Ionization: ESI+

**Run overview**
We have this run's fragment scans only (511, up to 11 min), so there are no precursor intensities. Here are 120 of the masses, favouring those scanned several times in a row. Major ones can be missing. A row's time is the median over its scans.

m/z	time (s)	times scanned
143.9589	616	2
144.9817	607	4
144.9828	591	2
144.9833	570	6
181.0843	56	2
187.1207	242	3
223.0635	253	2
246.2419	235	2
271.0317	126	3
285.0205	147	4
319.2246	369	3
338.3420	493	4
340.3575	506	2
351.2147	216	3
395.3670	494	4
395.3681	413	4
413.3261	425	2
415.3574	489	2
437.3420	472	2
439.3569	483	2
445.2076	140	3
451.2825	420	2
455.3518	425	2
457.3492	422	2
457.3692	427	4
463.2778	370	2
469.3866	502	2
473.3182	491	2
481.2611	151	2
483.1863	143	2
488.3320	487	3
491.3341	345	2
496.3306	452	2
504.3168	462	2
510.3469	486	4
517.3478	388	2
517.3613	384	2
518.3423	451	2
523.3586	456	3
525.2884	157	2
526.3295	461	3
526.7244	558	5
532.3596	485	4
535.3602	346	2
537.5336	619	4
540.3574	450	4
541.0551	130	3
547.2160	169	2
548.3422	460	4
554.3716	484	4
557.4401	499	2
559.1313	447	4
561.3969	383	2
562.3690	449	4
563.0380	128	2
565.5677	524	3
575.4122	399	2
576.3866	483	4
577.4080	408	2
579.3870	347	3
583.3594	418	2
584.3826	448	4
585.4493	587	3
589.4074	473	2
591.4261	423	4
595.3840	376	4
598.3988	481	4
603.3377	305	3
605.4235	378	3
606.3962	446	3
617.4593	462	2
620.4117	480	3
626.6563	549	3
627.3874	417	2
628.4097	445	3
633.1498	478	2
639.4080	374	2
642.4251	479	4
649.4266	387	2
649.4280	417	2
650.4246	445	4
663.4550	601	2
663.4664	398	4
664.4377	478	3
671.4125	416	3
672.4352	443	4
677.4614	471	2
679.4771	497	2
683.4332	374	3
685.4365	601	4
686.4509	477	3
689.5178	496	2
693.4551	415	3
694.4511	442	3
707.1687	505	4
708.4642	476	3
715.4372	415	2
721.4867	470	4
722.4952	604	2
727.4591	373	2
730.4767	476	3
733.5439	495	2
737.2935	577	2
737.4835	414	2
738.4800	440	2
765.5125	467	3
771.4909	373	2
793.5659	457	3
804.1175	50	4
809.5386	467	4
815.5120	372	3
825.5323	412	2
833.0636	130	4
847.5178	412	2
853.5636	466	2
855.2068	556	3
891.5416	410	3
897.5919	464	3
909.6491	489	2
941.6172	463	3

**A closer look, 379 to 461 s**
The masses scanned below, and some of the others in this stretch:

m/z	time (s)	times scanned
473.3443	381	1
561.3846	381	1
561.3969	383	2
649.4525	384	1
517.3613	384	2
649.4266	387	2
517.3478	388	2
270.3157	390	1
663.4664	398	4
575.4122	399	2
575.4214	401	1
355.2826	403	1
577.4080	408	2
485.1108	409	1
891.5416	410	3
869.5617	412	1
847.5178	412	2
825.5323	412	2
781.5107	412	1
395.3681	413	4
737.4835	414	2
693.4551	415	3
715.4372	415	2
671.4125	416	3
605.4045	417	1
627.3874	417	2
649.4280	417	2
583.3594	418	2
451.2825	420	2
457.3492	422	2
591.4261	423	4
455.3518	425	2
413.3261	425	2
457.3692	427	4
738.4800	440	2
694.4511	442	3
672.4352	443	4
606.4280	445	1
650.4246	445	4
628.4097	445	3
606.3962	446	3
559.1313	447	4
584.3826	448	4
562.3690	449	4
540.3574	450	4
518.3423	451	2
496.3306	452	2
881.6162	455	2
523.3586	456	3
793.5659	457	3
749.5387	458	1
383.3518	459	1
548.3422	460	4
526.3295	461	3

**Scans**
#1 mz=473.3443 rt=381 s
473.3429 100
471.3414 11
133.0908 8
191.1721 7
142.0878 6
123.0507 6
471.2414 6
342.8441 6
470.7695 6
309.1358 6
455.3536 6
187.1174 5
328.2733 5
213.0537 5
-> Ion formula probably C24H50NaO7+. A better scan would help confirm this.

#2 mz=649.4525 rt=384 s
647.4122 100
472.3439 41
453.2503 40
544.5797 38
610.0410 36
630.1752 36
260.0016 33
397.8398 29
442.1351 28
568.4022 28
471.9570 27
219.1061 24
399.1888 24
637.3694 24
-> Ion formula probably C32H66NaO11+. Another ion of the same compound would help confirm this.

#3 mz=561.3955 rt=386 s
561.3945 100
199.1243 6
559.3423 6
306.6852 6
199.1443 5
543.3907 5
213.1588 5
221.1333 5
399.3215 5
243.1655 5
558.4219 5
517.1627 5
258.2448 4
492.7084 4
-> Ion formula probably C28H58NaO9+. A better scan would help confirm this.

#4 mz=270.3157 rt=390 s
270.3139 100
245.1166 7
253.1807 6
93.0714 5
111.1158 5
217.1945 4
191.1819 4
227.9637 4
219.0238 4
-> Ion formula probably C18H40N+.

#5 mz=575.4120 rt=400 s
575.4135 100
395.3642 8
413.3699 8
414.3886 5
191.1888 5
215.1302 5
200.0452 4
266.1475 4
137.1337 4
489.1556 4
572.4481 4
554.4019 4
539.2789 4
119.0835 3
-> Ion formula probably C29H60NaO9+. A better scan would help confirm this.

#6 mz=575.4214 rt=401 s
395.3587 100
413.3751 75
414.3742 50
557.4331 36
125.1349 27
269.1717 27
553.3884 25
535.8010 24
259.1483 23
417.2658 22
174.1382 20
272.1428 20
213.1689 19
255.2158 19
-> Precursor loses C6H12O6 to 395.3587. Formula: undetermined. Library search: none.

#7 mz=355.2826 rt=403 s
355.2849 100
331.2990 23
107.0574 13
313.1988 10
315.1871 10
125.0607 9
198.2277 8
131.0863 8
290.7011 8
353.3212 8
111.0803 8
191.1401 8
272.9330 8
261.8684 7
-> Ion formula probably C21H39O4+. A better scan would help confirm this.

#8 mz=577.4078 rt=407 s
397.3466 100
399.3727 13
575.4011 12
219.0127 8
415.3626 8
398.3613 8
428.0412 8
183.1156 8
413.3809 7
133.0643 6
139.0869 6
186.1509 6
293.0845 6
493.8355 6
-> Ion formula probably C34H57O7+. A better scan would help confirm this. Confidence 0.81.
Structure candidates for C34H56O7 [M+H]+, most likely first:
CC1CCC2(CC3CC4C5CCC6CC(OC7OC(CO)C(O)C(O)C7O)CCC6(C)C5CCC4(C)C3C2C)OC1 0.10
CC(C)C(C)CCC(C)C1CCC2C3CC=C4CC(OC5OC(CO)C(O)C(O)C5O)CCC4(C)C3C(=O)CC12C 0.09
not listed 0.81
Peaks:
397.3466 C28H45O+ loss of C6H12O6
183.1156 C14H15+
133.0643 C9H9O+

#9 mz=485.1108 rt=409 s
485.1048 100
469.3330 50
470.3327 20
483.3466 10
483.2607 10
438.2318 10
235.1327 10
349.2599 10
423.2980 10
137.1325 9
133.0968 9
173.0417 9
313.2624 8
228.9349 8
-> Fragments with one fitting formula: 137.1325 C10H17+, 133.0968 C5H13N2O2+. Formula: undetermined. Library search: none.

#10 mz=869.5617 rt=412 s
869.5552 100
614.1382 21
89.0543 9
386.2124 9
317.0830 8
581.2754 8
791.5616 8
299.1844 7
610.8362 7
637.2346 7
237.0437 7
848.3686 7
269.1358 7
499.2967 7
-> Ion formula probably C42H86KO15+. Another ion of the same compound would help confirm this.

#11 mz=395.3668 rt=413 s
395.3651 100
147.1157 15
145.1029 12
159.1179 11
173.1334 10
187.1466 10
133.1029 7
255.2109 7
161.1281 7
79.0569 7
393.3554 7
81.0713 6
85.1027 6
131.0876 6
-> Ion formula probably C29H47+.

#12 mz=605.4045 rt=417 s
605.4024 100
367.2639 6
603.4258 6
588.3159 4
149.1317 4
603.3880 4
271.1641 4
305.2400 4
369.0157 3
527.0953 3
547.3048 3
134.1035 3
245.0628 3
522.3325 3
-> Ion formula probably C35H57O8+.

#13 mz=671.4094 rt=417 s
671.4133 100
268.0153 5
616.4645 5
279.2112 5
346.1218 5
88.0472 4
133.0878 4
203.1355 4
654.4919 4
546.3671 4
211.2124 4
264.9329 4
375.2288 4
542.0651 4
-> Ion formula probably C37H60NaO9+. A better scan would help confirm this.

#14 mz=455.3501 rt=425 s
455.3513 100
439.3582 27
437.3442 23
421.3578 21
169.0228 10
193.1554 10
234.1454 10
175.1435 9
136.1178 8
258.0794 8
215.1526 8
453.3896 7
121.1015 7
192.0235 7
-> The ion is C30H47O3+. A better scan would help confirm this.

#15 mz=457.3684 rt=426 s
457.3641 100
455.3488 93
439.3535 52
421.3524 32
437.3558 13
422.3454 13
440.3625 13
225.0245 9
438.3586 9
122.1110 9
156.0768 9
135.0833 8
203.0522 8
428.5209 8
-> The ion is C30H49O3+.

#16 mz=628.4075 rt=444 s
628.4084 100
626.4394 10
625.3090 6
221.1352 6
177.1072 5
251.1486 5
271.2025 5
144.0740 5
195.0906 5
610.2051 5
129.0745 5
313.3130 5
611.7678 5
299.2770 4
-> Ion formula probably C30H62NO10S+. A better scan would help confirm this.

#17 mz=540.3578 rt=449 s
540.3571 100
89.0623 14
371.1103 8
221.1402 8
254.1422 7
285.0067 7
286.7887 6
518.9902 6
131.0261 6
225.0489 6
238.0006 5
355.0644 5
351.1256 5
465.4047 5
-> Ion formula probably C28H52NaO8+. What was isolated is the M+1 isotope of that ion.

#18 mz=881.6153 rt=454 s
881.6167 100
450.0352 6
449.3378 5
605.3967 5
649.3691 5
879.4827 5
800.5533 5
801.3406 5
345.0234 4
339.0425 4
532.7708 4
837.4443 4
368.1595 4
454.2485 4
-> Ion formula probably C44H90NaO15+. Another ion of the same compound would help confirm this.

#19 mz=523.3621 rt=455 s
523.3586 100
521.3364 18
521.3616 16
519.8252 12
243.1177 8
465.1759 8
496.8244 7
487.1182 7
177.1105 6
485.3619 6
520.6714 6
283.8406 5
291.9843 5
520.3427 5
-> Ion formula probably C28H52NaO7+. A better scan would help confirm this.

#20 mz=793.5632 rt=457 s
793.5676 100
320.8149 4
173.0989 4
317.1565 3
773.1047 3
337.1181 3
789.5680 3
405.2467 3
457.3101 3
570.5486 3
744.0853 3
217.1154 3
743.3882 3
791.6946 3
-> Ion formula probably C40H82NaO13+. Another ion of the same compound would help confirm this.

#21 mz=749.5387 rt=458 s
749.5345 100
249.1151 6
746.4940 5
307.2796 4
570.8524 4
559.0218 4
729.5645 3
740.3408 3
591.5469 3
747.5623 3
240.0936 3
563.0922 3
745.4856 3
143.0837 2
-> Ion formula probably C38H78NaO12+. Another ion of the same compound would help confirm this.

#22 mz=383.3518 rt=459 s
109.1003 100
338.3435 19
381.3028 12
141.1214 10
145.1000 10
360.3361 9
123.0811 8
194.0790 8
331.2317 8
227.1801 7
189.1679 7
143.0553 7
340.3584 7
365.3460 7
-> Ion formula probably C24H47O3+. Confidence 0.80.
Peaks:
145.1000 C11H13+
123.0811 C8H11O+
109.1003 C8H13+

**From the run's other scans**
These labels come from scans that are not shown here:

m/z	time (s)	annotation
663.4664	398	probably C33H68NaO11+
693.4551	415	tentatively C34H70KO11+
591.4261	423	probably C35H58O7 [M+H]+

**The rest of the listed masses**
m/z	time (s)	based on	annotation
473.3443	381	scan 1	tentatively C24H50NaO7+
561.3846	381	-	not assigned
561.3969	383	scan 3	tentatively C28H58NaO9+
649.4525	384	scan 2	tentatively C32H66NaO11+
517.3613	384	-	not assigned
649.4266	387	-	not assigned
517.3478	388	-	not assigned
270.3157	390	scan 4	tentatively C18H40N+
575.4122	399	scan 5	tentatively C29H60NaO9+
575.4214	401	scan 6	not assigned
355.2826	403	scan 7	tentatively C21H39O4+
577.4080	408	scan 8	tentatively C34H57O7+
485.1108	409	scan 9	not assigned
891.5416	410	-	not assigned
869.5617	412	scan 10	tentatively C42H86KO15+
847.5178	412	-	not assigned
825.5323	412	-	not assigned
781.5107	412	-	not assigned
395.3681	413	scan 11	tentatively C29H47+
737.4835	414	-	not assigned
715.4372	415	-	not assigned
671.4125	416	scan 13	tentatively C37H60NaO9+
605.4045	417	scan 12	tentatively C35H57O8+
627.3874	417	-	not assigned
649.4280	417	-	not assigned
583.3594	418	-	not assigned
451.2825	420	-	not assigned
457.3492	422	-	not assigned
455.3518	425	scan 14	probably C30H47O3+
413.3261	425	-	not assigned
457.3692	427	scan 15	probably C30H49O3+
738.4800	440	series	likely a PEG-type polymer or detergent, one of a series 44.026 Da apart in neutral mass
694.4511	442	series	likely a PEG-type polymer or detergent, one of a series 44.026 Da apart in neutral mass
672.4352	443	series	likely a PEG-type polymer or detergent, one of a series 44.026 Da apart in neutral mass
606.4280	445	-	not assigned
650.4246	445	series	likely a PEG-type polymer or detergent, one of a series 44.026 Da apart in neutral mass
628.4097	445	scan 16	tentatively C30H62NO10S+, in a PEG-type series, so probably a contaminant
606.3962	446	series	likely a PEG-type polymer or detergent, one of a series 44.026 Da apart in neutral mass
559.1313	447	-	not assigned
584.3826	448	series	likely a PEG-type polymer or detergent, one of a series 44.026 Da apart in neutral mass
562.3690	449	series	likely a PEG-type polymer or detergent, one of a series 44.026 Da apart in neutral mass
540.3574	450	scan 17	perhaps an isotope peak of C28H52NaO8+, in a PEG-type series, so probably a contaminant
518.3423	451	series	likely a PEG-type polymer or detergent, one of a series 44.026 Da apart in neutral mass
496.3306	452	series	likely a PEG-type polymer or detergent, one of a series 44.026 Da apart in neutral mass
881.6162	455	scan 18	tentatively C44H90NaO15+
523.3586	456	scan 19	tentatively C28H52NaO7+
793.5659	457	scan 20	tentatively C40H82NaO13+
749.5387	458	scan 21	tentatively C38H78NaO12+
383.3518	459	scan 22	tentatively C24H47O3+
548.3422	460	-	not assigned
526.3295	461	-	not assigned